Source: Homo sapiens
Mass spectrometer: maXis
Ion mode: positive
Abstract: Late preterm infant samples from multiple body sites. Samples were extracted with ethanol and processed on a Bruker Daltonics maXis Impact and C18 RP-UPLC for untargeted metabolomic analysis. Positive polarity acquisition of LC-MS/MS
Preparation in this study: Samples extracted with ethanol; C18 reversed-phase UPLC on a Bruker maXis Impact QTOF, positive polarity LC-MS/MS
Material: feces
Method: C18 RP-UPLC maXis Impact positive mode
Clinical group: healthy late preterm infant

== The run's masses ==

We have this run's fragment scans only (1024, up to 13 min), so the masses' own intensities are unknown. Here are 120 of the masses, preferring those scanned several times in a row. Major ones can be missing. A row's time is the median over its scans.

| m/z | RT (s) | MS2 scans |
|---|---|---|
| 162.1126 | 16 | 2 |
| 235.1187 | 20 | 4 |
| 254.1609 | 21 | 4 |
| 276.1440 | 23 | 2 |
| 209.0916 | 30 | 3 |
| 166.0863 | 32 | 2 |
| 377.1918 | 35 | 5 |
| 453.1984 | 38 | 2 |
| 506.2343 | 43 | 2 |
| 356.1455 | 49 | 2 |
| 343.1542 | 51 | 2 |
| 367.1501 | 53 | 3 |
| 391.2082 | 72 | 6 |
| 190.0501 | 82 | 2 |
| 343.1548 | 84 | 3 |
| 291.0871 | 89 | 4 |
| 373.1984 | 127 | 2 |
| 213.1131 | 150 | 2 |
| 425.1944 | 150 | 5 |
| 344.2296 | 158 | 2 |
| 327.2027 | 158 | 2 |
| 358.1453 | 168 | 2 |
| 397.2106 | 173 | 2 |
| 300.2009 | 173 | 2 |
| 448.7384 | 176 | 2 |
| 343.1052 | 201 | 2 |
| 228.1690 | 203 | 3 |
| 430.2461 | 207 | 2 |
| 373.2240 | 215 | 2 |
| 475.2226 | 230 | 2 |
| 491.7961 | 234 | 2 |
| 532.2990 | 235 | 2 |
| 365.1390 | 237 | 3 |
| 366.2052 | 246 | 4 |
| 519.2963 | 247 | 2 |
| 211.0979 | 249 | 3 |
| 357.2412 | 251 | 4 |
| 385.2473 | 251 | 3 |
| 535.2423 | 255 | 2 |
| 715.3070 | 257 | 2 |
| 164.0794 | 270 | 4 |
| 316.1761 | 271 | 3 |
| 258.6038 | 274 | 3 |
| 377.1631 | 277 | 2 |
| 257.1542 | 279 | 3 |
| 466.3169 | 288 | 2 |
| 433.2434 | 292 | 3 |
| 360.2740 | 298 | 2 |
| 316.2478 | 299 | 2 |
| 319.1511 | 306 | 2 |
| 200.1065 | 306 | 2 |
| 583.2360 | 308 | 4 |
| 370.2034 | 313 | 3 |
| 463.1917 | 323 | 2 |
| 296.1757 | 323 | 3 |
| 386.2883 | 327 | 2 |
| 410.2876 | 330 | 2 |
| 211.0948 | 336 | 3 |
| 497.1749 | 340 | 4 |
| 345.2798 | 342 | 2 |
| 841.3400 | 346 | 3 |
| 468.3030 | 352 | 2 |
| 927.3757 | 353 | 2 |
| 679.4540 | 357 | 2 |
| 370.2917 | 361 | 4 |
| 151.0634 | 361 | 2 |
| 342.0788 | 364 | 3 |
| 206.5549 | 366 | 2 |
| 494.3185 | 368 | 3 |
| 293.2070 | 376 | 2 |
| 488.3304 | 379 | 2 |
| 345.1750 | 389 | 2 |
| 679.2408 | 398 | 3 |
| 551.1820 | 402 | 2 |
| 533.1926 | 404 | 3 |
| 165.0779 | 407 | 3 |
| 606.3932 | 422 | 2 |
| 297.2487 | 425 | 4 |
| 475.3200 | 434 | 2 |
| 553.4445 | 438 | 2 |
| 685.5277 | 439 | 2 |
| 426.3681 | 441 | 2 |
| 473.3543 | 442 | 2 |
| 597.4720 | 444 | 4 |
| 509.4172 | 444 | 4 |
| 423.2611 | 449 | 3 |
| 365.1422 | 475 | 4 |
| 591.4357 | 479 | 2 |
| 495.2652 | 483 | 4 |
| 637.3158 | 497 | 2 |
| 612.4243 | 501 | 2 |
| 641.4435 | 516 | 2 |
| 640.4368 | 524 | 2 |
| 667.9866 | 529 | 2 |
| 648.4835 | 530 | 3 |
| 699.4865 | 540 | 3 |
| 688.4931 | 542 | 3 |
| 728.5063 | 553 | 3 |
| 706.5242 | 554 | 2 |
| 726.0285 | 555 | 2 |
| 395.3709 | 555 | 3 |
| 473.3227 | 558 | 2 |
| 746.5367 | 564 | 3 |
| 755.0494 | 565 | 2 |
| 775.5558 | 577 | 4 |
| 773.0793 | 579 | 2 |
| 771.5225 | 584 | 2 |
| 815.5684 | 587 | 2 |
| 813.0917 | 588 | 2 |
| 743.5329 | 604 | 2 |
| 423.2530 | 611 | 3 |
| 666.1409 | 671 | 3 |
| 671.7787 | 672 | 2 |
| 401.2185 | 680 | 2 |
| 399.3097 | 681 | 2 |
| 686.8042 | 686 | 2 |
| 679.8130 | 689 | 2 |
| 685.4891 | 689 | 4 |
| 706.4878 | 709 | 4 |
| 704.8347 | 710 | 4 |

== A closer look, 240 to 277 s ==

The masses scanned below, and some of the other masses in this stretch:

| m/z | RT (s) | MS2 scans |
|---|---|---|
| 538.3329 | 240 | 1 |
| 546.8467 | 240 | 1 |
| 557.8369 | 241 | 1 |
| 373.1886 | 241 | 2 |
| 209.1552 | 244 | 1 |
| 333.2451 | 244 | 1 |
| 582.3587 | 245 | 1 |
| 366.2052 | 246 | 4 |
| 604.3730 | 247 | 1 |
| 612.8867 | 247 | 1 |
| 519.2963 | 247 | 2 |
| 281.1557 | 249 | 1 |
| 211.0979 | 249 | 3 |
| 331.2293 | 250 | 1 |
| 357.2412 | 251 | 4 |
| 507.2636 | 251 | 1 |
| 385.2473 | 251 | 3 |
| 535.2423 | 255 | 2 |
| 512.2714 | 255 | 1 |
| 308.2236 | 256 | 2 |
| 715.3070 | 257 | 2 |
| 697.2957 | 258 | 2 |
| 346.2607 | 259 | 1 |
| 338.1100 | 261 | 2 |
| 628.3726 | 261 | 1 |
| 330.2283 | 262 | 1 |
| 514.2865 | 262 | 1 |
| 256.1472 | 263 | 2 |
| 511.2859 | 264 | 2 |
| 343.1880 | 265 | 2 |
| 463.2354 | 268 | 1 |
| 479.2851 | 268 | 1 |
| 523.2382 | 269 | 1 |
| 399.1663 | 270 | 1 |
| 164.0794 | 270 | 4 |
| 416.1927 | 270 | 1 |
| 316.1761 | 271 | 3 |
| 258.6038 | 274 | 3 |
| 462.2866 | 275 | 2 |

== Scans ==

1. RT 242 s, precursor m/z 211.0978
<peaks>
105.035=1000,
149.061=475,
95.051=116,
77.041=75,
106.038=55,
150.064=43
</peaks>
[M+H]+ of C11H14O4, probably 2-(2-Hydroxyethoxy)ethyl benzoate, O=C(OCCOCCO)c1ccccc1. Estimated probability 0.75. Likely class: Benzene and substituted derivatives.
Ranked candidates for C11H14O4 [M+H]+:
2-(2-Hydroxyethoxy)ethyl benzoate, O=C(OCCOCCO)c1ccccc1: 0.75
something else: 0.25
Assigned peaks:
77.041 C6H5+ phenyl
95.051 C6H7O+
105.035 C7H5O+ benzoyl
149.061 C9H9O2+

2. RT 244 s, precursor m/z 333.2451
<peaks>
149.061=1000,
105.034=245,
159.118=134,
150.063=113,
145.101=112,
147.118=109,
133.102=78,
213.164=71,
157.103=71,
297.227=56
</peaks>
Best ion formula, uncertain: C21H33O3+. Estimated probability 0.71.
Ranked candidates for C21H32O3 [M+H]+:
17alpha-hydroxypregnenolone, CC(=O)C1(O)CCC2C3CC=C4CC(O)CCC4(C)C3CCC21C: 0.06
Alfaxalone, CC(=O)C1CCC2C3CCC4CC(O)CCC4(C)C3C(=O)CC12C: 0.04
something else: 0.90
Assigned peaks:
105.034 C7H5O+
133.102 C10H13+
145.101 C11H13+
147.118 C11H15+
149.061 C9H9O2+
157.103 C12H13+
159.118 C12H15+
213.164 C16H21+

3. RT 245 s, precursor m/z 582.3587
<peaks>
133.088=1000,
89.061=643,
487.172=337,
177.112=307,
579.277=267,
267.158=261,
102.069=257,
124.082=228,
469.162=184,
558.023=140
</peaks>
Best ion formula, uncertain: C38H48NO4+. Another ion of the same compound would help confirm this. Estimated probability 0.67.
Assigned peaks:
267.158 C15H23O4+

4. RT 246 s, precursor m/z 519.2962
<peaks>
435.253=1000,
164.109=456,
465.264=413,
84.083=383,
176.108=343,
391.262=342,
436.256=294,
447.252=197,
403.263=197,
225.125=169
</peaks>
C24H43N2O10+; most likely C24H42N2O10 as [M+H]+. No structure assigned. A better scan would help confirm this. Estimated probability 0.70.
Assigned peaks:
84.083 C5H10N+
164.109 C10H14NO+
176.108 C11H14NO+
225.125 C11H17N2O3+
391.262 C22H35N2O4+
403.263 C23H35N2O4+
435.253 C23H35N2O6+
447.252 C24H35N2O6+
465.264 C24H37N2O7+

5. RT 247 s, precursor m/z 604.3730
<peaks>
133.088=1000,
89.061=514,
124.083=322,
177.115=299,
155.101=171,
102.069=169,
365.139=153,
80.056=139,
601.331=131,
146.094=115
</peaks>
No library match. Formula: undetermined. By mass alone: 89.061 C4H9O2+. Often a marker: 89.061 (polyethylene glycol unit); isomers are possible.

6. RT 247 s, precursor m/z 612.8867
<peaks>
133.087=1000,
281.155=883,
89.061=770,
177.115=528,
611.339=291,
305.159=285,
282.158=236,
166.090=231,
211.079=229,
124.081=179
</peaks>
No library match. Formula: undetermined. By mass alone: 89.061 C4H9O2+. Often a marker: 89.061 (polyethylene glycol unit); isomers are possible.

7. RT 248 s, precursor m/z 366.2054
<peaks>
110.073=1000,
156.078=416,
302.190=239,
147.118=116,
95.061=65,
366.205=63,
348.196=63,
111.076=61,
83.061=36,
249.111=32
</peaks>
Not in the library, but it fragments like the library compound (CCCCCCCCCC(=O)N=C(Cc1c[nH]cn1)C(=O)O) offset by +58.0055 = +C2H2O2. 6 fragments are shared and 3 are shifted. That gives C18H27N3O5 ([M+H]+). Treat the relationship as a lead only.
Assigned peaks:
83.061 C4H7N2+
95.061 C5H7N2+
110.073 C5H8N3+
156.078 C6H10N3O2+
348.196 C18H26N3O4+
366.205 precursor

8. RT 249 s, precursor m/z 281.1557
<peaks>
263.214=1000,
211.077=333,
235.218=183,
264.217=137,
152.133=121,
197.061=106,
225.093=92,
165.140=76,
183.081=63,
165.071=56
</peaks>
Composition C19H21O2+; not identified further. A better scan would help confirm this. Some main peaks are unassigned, so the spectrum may be mixed.

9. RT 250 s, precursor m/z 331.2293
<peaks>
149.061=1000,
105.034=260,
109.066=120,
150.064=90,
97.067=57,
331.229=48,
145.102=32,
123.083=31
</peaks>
Tentatively hydroxyprogesterone, CC(=O)C1(O)CCC2C3CCC4=CC(=O)CCC4(C)C3CCC21C or a related isomer (C21H30O3, [M+H]+). Estimated probability 0.55. Likely class: Steroids and steroid derivatives. A better scan would help confirm this.
Ranked candidates for C21H30O3 [M+H]+:
hydroxyprogesterone, CC(=O)C1(O)CCC2C3CCC4=CC(=O)CCC4(C)C3CCC21C: 0.27
16alpha-hydroxyprogesterone, CC(=O)C1C(O)CC2C3CCC4=CC(=O)CCC4(C)C3CCC21C: 0.20
CC(=O)C1CCC2(O)C3CCC4=CC(=O)CCC4(C)C3CCC12C: 0.05
15beta-Hydroxyprogesterone, CC(=O)C1CC(O)C2C3CCC4=CC(=O)CCC4(C)C3CCC12C: 0.04
12b-hydroxy-pregn-4-en-3,20-dione, CC(=O)C1CCC2C3CCC4=CC(=O)CCC4(C)C3CC(O)C12C: 0.04
something else: 0.40
Assigned peaks:
105.034 C7H5O+
109.066 C7H9O+
149.061 C9H9O2+
331.229 precursor

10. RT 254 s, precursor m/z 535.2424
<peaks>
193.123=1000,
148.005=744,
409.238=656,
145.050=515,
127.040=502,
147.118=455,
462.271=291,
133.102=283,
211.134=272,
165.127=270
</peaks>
Composition C24H39O13+; not identified further. A better scan would help confirm this. Estimated probability 0.96.
Assigned peaks:
127.040 C6H7O3+
133.102 C10H13+
145.050 C6H9O4+
147.118 C11H15+
165.127 C11H17O+
193.123 C12H17O2+
211.134 C12H19O3+

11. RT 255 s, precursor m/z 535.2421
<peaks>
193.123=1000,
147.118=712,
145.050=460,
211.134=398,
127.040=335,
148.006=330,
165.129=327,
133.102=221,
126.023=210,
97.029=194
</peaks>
Composition C24H39O13+; not identified further. A better scan would help confirm this. Estimated probability 0.97.
Assigned peaks:
97.029 C5H5O2+
127.040 C6H7O3+
133.102 C10H13+
145.050 C6H9O4+
147.118 C11H15+
165.129 C11H17O+
193.123 C12H17O2+
211.134 C12H19O3+

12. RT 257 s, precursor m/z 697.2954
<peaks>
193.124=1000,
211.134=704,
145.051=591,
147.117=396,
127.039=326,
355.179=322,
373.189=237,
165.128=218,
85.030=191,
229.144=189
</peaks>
Best ion formula, uncertain: C30H49O18+. Estimated probability 0.54.
Assigned peaks:
85.030 C4H5O2+
127.039 C6H7O3+
145.051 C6H9O4+
147.117 C11H15+
165.128 C11H17O+
193.124 C12H17O2+
211.134 C12H19O3+
229.144 C12H21O4+
355.179 C18H27O7+
373.189 C18H29O8+

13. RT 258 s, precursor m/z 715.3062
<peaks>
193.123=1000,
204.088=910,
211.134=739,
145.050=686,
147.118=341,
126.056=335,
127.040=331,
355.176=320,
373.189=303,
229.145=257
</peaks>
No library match. Formula: undetermined.

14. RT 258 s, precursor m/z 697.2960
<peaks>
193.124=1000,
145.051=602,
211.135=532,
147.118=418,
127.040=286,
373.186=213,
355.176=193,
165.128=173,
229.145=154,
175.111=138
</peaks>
Best ion formula, uncertain: C30H49O18+. Estimated probability 0.50.
Assigned peaks:
127.040 C6H7O3+
145.051 C6H9O4+
147.118 C11H15+
165.128 C11H17O+
175.111 C12H15O+
193.124 C12H17O2+
211.135 C12H19O3+
229.145 C12H21O4+
355.176 C18H27O7+
373.186 C18H29O8+

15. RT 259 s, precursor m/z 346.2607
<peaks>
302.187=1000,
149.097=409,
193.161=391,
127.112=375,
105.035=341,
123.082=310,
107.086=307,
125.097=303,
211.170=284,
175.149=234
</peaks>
C18H36NO5+; most likely C18H32O5 as [M+NH4]+. No structure assigned. A better scan would help confirm this. Estimated probability 0.85.
Assigned peaks:
105.035 C7H5O+
107.086 C8H11+
123.082 C8H11O+
125.097 C8H13O+
127.112 C8H15O+
149.097 C10H13O+
175.149 C13H19+
211.170 C13H23O2+

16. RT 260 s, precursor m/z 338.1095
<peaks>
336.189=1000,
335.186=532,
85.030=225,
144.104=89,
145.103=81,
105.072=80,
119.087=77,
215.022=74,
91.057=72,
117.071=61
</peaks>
Best ion formula, uncertain: C18H18NaO5+. What was isolated is the M+1 isotope of that ion.

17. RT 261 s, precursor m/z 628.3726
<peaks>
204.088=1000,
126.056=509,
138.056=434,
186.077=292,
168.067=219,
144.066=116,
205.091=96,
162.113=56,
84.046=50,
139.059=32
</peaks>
Composition C32H54NO11+; not identified further. Estimated probability 0.98.
Assigned peaks:
84.046 C4H6NO+
126.056 C6H8NO2+
138.056 C7H8NO2+
144.066 C6H10NO3+
162.113 C7H16NO3+
168.067 C8H10NO3+
186.077 C8H12NO4+
204.088 C8H14NO5+

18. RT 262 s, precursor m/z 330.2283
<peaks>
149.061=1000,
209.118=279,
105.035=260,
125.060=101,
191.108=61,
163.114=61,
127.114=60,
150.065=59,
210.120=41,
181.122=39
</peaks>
C17H32NO5+; most likely C17H28O5 as [M+NH4]+. No structure assigned. A better scan would help confirm this. Estimated probability 0.76.
Assigned peaks:
105.035 C7H5O+
125.060 C7H9O2+
127.114 C8H15O+
149.061 C9H9O2+
163.114 C11H15O+

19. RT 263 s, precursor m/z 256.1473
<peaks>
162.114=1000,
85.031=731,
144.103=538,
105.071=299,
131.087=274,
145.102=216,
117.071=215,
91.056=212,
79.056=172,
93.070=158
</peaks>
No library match. Formula: undetermined. By mass alone: 79.056 C6H7+.

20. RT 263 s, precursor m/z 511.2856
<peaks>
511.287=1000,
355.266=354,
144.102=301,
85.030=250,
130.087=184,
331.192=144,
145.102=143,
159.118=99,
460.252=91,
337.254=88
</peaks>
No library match. Ranked ion formulas (unconfirmed): C26H43N2O6S+ 0.15. By mass alone: 85.030 C4H5O2+.

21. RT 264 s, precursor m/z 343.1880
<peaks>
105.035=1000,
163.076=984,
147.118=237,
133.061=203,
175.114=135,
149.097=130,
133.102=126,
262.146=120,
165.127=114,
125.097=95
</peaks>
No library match. Ranked ion formulas (unconfirmed): C16H27N2O6+ 0.14.

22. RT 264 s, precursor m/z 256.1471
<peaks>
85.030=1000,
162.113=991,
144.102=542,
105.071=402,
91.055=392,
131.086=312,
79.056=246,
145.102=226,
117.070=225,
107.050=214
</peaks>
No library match. Formula: undetermined. By mass alone: 79.056 C6H7+.

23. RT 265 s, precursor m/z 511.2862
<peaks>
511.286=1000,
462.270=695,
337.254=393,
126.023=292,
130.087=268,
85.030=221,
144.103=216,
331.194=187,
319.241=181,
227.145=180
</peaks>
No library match. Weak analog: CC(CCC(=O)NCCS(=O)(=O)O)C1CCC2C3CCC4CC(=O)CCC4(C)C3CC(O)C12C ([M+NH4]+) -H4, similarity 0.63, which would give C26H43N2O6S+. Ranked ion formulas (unconfirmed): C26H43N2O6S+ 0.15. By mass alone: 85.030 C4H5O2+.

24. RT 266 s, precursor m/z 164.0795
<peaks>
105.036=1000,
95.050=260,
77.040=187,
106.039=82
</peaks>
Composition C10H11O2+; not identified further. What was isolated is the M+1 isotope of that ion. Estimated probability 0.97.

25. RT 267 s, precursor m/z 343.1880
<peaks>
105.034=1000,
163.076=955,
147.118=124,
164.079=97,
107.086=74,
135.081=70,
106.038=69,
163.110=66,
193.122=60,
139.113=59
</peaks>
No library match. Ranked ion formulas (unconfirmed): C16H27N2O6+ 0.19.

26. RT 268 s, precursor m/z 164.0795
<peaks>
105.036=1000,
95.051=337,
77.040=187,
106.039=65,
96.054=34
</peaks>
Composition C10H11O2+; not identified further. What was isolated is the M+1 isotope of that ion. Estimated probability 0.97.

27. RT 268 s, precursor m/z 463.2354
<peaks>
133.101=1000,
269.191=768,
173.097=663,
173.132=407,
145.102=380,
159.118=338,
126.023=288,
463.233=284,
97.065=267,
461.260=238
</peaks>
C25H35O8+; most likely C25H34O8 as [M+H]+. No structure assigned. A better scan would help confirm this. Estimated probability 0.76.
Ranked candidates for C25H34O8 [M+H]+:
6-dehydrotestosterone 17-glucosiduronic acid, CC12CCC(=O)C=C1C=CC1C2CCC2(C)C(OC3OC(C(=O)O)C(O)C(O)C3O)CCC12: 0.34
CC(=O)OC1CCC2C3CCC4=CC(=O)CCC4(C)C3C(OC(=O)CCOC(=O)O)CC12C: 0.04
CC12CCC3C(CC=C4C=C(OC5OC(C(=O)O)C(O)C(O)C5O)CCC43C)C1CCC2=O: 0.03
something else: 0.59
Assigned peaks:
97.065 C6H9O+
133.101 C10H13+
145.102 C11H13+
159.118 C12H15+
173.097 C12H13O+
173.132 C13H17+
269.191 C19H25O+
463.233 precursor

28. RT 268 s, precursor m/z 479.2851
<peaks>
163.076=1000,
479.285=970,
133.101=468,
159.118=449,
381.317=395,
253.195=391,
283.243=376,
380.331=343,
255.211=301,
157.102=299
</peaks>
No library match. Ranked ion formulas (unconfirmed): C27H43O5S+ 0.23.

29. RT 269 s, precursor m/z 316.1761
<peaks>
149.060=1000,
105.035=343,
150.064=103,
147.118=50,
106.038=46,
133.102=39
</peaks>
[M+NH4]+ of C15H22O6, probably 2-[2-[2-(2-hydroxyethoxy)ethoxy]ethoxy]ethyl benzoate, O=C(OCCOCCOCCOCCO)c1ccccc1. Estimated probability 0.76. Likely class: Benzene and substituted derivatives.
Ranked candidates for C15H22O6 [M+NH4]+:
2-[2-[2-(2-hydroxyethoxy)ethoxy]ethoxy]ethyl benzoate, O=C(OCCOCCOCCOCCO)c1ccccc1: 0.76
something else: 0.24
Assigned peaks:
105.035 C7H5O+ benzoyl
147.118 C11H15+
149.060 C9H9O2+

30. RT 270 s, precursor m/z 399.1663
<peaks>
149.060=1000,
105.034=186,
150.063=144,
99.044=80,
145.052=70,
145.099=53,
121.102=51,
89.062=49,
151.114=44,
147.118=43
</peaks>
C19H27O9+; most likely C19H26O9 as [M+H]+. No structure assigned. Estimated probability 0.83. Likely class: Benzene and substituted derivatives.
Ranked candidates for C19H26O9 [M+H]+:
O=C(O)CCC(=O)OCCOCCOCCOCCOC(=O)c1ccccc1 (in silico): 0.20
something else: 0.80
Assigned peaks:
89.062 C4H9O2+
99.044 C5H7O2+
105.034 C7H5O+
121.102 C9H13+
145.052 C6H9O4+
147.118 C11H15+
149.060 C9H9O2+

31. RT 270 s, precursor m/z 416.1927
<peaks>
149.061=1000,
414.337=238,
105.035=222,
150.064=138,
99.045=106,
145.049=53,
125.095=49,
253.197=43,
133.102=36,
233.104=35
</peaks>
Elutes with scan 30, and the two masses fit one molecule, C19H26O9, as [M+H]+ there and [M+NH4]+ here. So this ion is probably C19H30NO9+.
Ranked candidates for C19H26O9 [M+NH4]+:
O=C(CCC(=O)OCCOCCOC(=O)c1ccccc1)OCCOCCO (in silico): 0.21
something else: 0.79
Assigned peaks:
99.045 C5H7O2+
105.035 C7H5O+
125.095 C8H13O+
145.049 C6H9O4+
149.061 C9H9O2+

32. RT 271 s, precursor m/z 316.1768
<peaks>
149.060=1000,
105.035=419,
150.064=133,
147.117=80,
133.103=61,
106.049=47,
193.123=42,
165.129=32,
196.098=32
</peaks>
[M+NH4]+ of C15H22O6, probably 2-[2-[2-(2-hydroxyethoxy)ethoxy]ethoxy]ethyl benzoate, O=C(OCCOCCOCCOCCO)c1ccccc1. Estimated probability 0.77. Likely class: Benzene and substituted derivatives.
Ranked candidates for C15H22O6 [M+NH4]+:
2-[2-[2-(2-hydroxyethoxy)ethoxy]ethoxy]ethyl benzoate, O=C(OCCOCCOCCOCCO)c1ccccc1: 0.77
something else: 0.23
Assigned peaks:
105.035 C7H5O+ benzoyl
133.103 C10H13+
147.117 C11H15+
149.060 C9H9O2+
193.123 C12H17O2+

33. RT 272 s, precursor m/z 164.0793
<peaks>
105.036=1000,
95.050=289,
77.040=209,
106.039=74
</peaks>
Composition C10H11O2+; not identified further. What was isolated is the M+1 isotope of that ion. Estimated probability 0.97.

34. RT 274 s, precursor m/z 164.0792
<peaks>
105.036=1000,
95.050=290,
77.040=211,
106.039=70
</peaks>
Composition C10H11O2+; not identified further. What was isolated is the M+1 isotope of that ion.

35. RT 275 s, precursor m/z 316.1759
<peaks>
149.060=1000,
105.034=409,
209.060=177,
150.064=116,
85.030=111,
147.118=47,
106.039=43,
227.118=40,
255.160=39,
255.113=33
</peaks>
[M+NH4]+ of C15H22O6, probably 2-[2-[2-(2-hydroxyethoxy)ethoxy]ethoxy]ethyl benzoate, O=C(OCCOCCOCCOCCO)c1ccccc1. Estimated probability 0.74. Likely class: Benzene and substituted derivatives.
Ranked candidates for C15H22O6 [M+NH4]+:
2-[2-[2-(2-hydroxyethoxy)ethoxy]ethoxy]ethyl benzoate, O=C(OCCOCCOCCOCCO)c1ccccc1: 0.74
something else: 0.26
Assigned peaks:
85.030 C4H5O2+
105.034 C7H5O+ benzoyl
147.118 C11H15+
149.060 C9H9O2+

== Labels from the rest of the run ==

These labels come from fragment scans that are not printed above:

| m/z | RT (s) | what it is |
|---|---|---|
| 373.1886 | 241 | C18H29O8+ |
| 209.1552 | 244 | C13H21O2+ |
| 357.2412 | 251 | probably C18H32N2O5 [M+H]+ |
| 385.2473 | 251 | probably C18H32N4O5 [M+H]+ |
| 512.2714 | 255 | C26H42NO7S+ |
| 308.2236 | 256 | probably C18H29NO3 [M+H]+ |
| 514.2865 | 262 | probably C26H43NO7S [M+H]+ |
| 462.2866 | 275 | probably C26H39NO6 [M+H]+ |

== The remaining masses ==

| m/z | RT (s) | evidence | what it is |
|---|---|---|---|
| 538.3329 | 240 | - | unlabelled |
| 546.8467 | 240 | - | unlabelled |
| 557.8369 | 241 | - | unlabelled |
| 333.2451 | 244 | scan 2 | tentatively C21H33O3+ |
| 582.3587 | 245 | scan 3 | tentatively C38H48NO4+ |
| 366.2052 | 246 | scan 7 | probably C18H27N3O5 [M+H]+ |
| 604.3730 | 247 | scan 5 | unlabelled |
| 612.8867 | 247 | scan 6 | unlabelled |
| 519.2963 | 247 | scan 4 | probably C24H42N2O10 [M+H]+ |
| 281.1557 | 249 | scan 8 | probably C19H21O2+ (the spectrum may be mixed) |
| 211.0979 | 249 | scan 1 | likely 2-(2-Hydroxyethoxy)ethyl benzoate, C11H14O4 [M+H]+, usually a lab contaminant |
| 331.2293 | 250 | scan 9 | tentatively hydroxyprogesterone or an isomer, C21H30O3 [M+H]+ |
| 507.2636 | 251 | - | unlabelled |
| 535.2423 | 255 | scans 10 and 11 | probably C24H39O13+ |
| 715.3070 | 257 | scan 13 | unlabelled |
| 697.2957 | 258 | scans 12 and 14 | tentatively C30H49O18+ |
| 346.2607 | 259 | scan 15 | probably C18H32O5 [M+NH4]+ |
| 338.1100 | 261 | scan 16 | perhaps an isotope peak of C18H18NaO5+ |
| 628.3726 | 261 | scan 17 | C32H54NO11+ |
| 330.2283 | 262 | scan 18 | probably C17H28O5 [M+NH4]+ |
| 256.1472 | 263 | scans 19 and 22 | unlabelled |
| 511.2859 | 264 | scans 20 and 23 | unlabelled |
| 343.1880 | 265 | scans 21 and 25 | unlabelled |
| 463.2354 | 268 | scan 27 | probably C25H34O8 [M+H]+ |
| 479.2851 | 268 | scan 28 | unlabelled |
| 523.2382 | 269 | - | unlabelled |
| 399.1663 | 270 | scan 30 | probably C19H26O9 [M+H]+ |
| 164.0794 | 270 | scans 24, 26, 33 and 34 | perhaps an isotope peak of C10H11O2+ |
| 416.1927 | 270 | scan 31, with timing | probably [M+NH4]+ of the molecule that gives 399.1663 (C19H26O9) |
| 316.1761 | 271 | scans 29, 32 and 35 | likely 2-[2-[2-(2-hydroxyethoxy)ethoxy]ethoxy]ethyl benzoate, C15H22O6 [M+NH4]+, usually a lab contaminant |
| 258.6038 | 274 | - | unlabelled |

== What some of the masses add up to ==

- At 270 s, 2 masses probably come from one molecule, C19H26O9: 399.1663 [M+H]+ and 416.1927 [M+NH4]+.